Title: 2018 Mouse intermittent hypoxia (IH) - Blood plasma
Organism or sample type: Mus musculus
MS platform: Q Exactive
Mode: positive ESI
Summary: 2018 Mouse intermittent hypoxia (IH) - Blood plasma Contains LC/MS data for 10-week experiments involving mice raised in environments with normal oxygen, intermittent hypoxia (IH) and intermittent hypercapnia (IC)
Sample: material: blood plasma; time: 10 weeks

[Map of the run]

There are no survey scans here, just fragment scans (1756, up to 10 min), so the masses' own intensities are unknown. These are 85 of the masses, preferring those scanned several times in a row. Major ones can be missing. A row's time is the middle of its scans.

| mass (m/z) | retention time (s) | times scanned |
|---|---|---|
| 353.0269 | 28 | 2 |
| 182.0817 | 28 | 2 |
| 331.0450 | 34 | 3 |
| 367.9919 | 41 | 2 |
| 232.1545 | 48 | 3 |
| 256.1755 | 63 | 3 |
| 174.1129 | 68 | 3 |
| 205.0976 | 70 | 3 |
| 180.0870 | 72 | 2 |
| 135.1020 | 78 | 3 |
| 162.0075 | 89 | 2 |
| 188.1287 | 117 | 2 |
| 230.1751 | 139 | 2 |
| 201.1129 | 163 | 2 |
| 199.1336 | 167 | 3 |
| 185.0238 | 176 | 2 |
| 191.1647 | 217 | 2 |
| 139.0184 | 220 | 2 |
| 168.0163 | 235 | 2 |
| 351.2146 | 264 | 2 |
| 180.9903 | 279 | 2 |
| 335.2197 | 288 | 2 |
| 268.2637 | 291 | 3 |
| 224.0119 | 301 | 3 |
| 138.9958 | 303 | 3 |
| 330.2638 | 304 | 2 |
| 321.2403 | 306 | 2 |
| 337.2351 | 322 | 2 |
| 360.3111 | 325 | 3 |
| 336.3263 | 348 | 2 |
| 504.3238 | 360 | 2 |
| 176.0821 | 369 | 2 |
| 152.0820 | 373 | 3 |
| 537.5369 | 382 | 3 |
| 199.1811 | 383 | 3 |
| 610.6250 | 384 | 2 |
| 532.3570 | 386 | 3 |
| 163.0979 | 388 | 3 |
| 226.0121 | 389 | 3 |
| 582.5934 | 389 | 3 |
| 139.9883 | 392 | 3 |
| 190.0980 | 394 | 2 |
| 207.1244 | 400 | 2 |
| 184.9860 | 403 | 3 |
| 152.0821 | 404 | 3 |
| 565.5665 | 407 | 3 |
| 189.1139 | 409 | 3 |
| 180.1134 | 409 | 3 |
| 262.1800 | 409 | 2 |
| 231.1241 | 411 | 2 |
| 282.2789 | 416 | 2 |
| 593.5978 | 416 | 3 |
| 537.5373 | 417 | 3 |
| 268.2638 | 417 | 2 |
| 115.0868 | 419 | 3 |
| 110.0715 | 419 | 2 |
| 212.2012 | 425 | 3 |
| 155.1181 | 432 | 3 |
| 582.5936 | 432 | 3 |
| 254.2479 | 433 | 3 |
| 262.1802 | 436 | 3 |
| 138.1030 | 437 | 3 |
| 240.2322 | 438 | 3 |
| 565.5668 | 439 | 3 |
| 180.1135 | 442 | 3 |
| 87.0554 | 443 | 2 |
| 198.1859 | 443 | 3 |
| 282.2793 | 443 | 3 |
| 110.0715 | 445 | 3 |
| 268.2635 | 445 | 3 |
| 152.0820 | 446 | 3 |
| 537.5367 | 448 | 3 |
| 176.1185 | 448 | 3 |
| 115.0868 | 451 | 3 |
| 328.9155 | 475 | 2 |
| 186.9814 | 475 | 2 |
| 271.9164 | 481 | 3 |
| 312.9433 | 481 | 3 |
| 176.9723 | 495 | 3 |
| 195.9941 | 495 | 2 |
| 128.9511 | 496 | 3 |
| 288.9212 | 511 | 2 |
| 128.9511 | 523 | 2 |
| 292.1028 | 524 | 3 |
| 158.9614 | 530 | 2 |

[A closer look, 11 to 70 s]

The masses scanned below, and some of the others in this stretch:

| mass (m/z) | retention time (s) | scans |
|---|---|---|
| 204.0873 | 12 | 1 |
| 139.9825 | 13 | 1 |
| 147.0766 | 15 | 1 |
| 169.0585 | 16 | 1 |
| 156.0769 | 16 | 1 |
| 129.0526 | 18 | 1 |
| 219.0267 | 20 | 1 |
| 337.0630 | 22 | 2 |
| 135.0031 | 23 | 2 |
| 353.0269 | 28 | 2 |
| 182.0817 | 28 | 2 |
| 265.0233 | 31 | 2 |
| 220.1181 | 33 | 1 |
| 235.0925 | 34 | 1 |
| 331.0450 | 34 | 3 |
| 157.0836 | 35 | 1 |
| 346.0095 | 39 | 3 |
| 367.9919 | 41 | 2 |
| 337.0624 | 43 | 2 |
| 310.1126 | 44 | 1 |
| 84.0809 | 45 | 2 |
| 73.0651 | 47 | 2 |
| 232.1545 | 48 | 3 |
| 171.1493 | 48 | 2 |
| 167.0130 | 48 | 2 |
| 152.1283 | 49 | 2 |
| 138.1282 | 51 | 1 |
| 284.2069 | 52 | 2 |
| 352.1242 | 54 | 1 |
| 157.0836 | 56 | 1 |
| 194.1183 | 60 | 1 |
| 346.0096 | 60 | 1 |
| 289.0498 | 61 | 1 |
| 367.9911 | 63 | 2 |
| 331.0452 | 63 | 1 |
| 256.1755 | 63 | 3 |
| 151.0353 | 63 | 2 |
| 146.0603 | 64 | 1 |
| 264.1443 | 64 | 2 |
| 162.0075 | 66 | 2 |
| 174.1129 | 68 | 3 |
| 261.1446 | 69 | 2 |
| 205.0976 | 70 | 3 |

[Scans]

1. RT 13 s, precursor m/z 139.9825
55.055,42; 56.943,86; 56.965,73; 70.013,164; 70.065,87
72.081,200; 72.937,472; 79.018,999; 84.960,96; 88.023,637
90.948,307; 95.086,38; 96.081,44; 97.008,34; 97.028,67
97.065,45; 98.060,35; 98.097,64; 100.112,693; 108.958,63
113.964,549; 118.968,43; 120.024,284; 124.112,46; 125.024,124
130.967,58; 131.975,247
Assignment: Likely inorganic or metal-containing ion. Estimated probability 0.80.

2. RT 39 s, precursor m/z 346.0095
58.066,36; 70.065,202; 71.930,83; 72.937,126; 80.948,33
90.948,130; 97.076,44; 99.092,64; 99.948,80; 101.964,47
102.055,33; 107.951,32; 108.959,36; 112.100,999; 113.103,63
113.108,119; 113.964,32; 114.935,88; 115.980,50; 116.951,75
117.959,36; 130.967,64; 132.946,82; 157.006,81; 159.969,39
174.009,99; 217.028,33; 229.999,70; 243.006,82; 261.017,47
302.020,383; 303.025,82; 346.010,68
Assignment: Probably not a sample metabolite as such: iron adduct ion, FeC10H14N2O8+. Estimated probability 0.67.

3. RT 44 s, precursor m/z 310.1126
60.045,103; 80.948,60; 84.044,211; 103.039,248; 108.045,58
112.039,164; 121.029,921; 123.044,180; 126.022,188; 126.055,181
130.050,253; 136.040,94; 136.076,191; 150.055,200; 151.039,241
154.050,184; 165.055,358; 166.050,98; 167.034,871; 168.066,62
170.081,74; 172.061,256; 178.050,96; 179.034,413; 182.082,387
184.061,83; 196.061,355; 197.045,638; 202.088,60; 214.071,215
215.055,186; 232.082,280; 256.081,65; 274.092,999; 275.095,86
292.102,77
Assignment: Likely N-acetylneuraminate, CC(=O)NC1C(O)CC(O)(C(=O)O)OC1C(O)C(O)CO or a close isomer (C11H19NO9, [M+H]+). Estimated probability 0.83. Class: Organooxygen compounds.
Chance of each structure for C11H19NO9 [M+H]+:
- N-acetylneuraminate, CC(=O)NC1C(O)CC(O)(C(=O)O)OC1C(O)C(O)CO: 0.36
- Aceneuramic acid, CC(=O)NC(C(O)CC(=O)C(=O)O)C(O)C(O)C(O)CO: 0.06
- CC(=O)NC1C(O)CC(O)(C(=O)O)OC(CO)C(O)C1O: 0.05
- none of these: 0.53
Peak formulas, by exact mass:
- 60.045 = C2H6NO+
- 84.044 = C4H6NO+
- 103.039 = C4H7O3+
- 108.045 = C6H6NO+
- 112.039 = C5H6NO2+
- 121.029 = C7H5O2+
- 123.044 = C7H7O2+
- 126.055 = C6H8NO2+
- 130.050 = C5H8NO3+
- 136.040 = C7H6NO2+
- 136.076 = C8H10NO+
- 150.055 = C8H8NO2+
- 151.039 = C8H7O3+
- 154.050 = C7H8NO3+
- 165.055 = C9H9O3+
- 166.050 = C8H8NO3+
- 167.034 = C8H7O4+
- 168.066 = C8H10NO3+
- 170.081 = C8H12NO3+
- 172.061 = C7H10NO4+
- 178.050 = C9H8NO3+
- 179.034 = C9H7O4+
- 182.082 = C9H12NO3+
- 184.061 = C8H10NO4+
- 196.061 = C9H10NO4+
- 197.045 = C9H9O5+
- 214.071 = C9H12NO5+
- 215.055 = C9H11O6+
- 232.082 = C9H14NO6+ (C2H6O3 lost)
- 274.092 = C11H16NO7+ (2 H2O lost)
- 292.102 = C11H18NO8+ (H2O lost)

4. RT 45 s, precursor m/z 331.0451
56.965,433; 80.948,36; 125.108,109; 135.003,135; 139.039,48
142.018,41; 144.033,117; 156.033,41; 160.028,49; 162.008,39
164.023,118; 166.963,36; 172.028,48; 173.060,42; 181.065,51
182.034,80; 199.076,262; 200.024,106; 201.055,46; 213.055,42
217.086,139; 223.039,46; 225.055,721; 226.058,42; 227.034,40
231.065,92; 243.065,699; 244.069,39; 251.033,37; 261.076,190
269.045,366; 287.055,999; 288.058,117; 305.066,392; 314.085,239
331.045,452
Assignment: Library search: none. No formula scored well. Precursor loses CO2 to 287.055. Small ions: 125.108 C7H13N2+.

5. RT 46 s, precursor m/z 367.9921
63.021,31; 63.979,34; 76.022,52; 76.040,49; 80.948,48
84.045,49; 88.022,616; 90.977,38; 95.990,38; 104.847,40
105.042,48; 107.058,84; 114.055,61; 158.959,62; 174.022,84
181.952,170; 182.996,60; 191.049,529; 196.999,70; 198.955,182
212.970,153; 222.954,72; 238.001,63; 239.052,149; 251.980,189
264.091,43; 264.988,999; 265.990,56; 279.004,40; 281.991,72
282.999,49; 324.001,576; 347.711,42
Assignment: Probably not a sample metabolite as such: iron adduct ion, FeC9H14NO11+. A better scan would help confirm this. Estimated probability 0.77.

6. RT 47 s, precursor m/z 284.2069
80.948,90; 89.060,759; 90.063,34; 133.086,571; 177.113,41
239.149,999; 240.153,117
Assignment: Tentatively 3,6,9,12,15-Pentaoxaheptadecan-1-ol, CCOCCOCCOCCOCCOCCO (C12H26O6, [M+NH4]+). Estimated probability 0.54. Class: Organooxygen compounds.
Chance of each structure for C12H26O6 [M+NH4]+:
- 3,6,9,12,15-Pentaoxaheptadecan-1-ol, CCOCCOCCOCCOCCOCCO: 0.54
- none of these: 0.46
Peak formulas, by exact mass:
- 89.060 = C4H9O2+
- 133.086 = C6H13O3+
- 239.149 = C10H23O6+ (C2H7N lost)

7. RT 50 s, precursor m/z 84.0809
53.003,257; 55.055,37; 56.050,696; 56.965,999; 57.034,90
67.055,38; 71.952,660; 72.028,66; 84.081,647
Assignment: The ion is C5H10N+.

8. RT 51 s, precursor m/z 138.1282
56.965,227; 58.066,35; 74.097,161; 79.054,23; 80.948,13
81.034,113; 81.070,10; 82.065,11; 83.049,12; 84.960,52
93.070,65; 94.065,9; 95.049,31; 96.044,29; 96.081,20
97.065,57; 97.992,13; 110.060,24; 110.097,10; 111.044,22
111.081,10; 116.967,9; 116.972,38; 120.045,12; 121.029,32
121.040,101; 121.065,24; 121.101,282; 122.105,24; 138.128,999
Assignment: Tentative composition C9H16N+.

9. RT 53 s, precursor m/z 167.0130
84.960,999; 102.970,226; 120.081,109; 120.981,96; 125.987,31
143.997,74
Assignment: Probably not a sample metabolite as such: calcium adduct ion, CaC5H7N2O2+. Estimated probability 0.86.

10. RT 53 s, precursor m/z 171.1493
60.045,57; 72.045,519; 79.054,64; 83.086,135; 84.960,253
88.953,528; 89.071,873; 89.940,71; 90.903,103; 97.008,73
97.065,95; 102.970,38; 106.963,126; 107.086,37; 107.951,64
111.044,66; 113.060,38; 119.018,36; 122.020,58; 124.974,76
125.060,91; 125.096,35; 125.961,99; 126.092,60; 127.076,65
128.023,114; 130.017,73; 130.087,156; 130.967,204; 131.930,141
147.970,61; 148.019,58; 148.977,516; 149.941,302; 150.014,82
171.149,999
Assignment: The ion is C9H19N2O+.

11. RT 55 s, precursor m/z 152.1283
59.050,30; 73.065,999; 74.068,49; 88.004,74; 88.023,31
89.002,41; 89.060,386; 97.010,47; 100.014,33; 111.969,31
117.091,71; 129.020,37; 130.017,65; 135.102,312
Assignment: Likely 2-(2-Ethoxyethoxy)ethanol, CCOCCOCCO (C6H14O3, [M+NH4]+). Estimated probability 0.79. Class: Organooxygen compounds.
Chance of each structure for C6H14O3 [M+NH4]+:
- 2-(2-Ethoxyethoxy)ethanol, CCOCCOCCO: 0.79
- none of these: 0.21
Peak formulas, by exact mass:
- 73.065 = C4H9O+ (*CCOCC)
- 89.060 = C4H9O2+
- 117.091 = C6H13O2+ (H2O + NH3 lost)
- 135.102 = C6H15O3+ (NH3 lost)

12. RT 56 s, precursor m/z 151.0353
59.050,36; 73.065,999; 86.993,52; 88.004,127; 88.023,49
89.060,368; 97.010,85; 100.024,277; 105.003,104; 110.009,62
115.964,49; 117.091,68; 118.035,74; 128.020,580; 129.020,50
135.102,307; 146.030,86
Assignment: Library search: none. No formula scored well.

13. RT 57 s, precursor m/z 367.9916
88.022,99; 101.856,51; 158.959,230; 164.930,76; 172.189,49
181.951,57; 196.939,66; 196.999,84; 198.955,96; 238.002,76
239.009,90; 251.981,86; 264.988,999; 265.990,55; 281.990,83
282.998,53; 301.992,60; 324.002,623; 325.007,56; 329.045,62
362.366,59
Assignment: Probably not a sample metabolite as such: iron adduct ion, FeC9H14NO11+. Estimated probability 0.80.

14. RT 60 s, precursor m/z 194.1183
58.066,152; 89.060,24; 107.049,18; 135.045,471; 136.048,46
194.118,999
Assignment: Likely formula C11H16NO2 ([M]+, ion C11H16NO2+). Estimated probability 0.87.
Chance of each structure for C11H16NO2 [M]+:
- (4-carboxyphenyl)methyl-trimethylazanium, C[N+](C)(C)Cc1ccc(C(=O)O)cc1: 0.55
- (3-carboxyphenyl)methyl-trimethylazanium, C[N+](C)(C)Cc1cccc(C(=O)O)c1: 0.06
- none of these: 0.39
Peak formulas, by exact mass:
- 58.066 = C3H8N+
- 135.045 = C8H7O2+ (C3H9N lost)
- 194.118 = C11H16NO2+ (precursor)

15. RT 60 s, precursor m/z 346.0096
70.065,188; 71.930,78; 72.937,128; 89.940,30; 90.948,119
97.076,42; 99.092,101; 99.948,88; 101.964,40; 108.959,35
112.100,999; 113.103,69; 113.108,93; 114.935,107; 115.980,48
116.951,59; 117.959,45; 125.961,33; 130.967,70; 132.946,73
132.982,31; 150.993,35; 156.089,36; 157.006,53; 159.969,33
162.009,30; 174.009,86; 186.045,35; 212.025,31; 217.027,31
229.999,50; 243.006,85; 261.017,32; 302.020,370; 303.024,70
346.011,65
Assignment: Probably not a sample metabolite as such: iron adduct ion, FeC10H14N2O8+. Estimated probability 0.67.

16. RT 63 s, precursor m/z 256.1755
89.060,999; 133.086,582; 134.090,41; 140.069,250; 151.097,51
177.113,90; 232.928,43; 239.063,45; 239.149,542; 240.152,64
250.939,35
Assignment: Likely pentaethylene glycol, OCCOCCOCCOCCOCCO (C10H22O6, [M+NH4]+). Estimated probability 0.82. Class: Organooxygen compounds.
Chance of each structure for C10H22O6 [M+NH4]+:
- pentaethylene glycol, OCCOCCOCCOCCOCCO: 0.82
- none of these: 0.18
Peak formulas, by exact mass:
- 89.060 = C4H9O2+ (*CCOCCO)
- 133.086 = C6H13O3+ (*CCOCCOCCO)
- 151.097 = C6H15O4+ (*OCCOCCOCCO)
- 177.113 = C8H17O4+ (*CCOCCOCCOCCO)
- 239.149 = C10H23O6+ (NH3 lost)

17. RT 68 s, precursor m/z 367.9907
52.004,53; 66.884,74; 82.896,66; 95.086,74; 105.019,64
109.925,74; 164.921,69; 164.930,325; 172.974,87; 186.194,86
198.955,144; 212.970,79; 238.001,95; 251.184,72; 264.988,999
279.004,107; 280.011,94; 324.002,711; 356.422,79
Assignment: Probably not a sample metabolite as such: iron adduct ion, FeC9H14NO11+. A better scan would help confirm this. Estimated probability 0.76.

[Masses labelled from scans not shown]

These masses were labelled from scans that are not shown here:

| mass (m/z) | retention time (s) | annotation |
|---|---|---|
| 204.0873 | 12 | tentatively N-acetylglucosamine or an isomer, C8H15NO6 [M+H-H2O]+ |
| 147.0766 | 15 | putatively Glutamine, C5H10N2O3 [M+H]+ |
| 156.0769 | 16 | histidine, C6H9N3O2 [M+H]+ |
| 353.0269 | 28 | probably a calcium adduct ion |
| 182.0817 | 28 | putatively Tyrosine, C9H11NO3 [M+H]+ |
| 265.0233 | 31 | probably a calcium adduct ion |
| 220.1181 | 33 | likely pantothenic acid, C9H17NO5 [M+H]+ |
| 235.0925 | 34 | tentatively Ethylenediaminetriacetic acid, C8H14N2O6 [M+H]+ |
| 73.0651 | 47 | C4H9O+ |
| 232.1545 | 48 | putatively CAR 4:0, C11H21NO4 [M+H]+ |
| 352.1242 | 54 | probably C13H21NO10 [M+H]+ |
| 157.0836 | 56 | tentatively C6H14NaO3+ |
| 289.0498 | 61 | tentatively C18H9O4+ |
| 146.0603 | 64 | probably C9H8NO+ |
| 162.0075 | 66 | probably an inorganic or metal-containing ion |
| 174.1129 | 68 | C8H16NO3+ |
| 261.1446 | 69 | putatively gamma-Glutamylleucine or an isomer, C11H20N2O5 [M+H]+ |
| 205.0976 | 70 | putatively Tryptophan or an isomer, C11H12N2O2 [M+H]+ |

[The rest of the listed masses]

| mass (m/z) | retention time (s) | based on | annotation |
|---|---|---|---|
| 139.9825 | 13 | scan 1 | probably an inorganic or metal-containing ion |
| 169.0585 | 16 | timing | probably [M+Na]+ of the molecule that gives 147.0766 (putatively Glutamine) |
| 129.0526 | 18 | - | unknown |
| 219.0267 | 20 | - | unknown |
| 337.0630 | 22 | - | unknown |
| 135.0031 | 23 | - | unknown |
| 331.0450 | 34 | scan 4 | unknown |
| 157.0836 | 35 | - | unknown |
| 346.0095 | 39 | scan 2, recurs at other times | probably an iron adduct ion (perhaps background, or a peak's tail) |
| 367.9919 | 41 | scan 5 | probably an iron adduct ion |
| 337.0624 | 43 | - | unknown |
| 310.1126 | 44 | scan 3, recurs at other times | likely N-acetylneuraminate or an isomer, C11H19NO9 [M+H]+ (perhaps background, or a peak's tail) |
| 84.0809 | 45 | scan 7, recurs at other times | probably C5H10N+ (perhaps background, or a peak's tail) |
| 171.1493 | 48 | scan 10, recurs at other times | probably C9H19N2O+ (perhaps background, or a peak's tail) |
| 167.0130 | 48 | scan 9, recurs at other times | probably a calcium adduct ion (perhaps background, or a peak's tail) |
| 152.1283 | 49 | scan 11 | likely 2-(2-Ethoxyethoxy)ethanol, C6H14O3 [M+NH4]+, usually a lab contaminant |
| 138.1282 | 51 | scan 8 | tentatively C9H16N+ |
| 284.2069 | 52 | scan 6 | tentatively 3,6,9,12,15-Pentaoxaheptadecan-1-ol, C12H26O6 [M+NH4]+, usually a lab contaminant |
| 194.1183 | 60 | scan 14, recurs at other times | probably C11H16NO2 [M]+ (perhaps background, or a peak's tail) |
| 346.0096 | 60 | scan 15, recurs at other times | probably an iron adduct ion (perhaps background, or a peak's tail) |
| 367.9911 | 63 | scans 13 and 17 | probably an iron adduct ion |
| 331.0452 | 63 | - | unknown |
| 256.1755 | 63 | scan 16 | likely pentaethylene glycol, C10H22O6 [M+NH4]+, usually a lab contaminant |
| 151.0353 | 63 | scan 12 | unknown |
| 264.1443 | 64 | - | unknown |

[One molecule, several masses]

- At 15 s, 2 masses probably come from one molecule, putatively Glutamine (C5H10N2O3): 147.0766 [M+H]+ and 169.0585 [M+Na]+.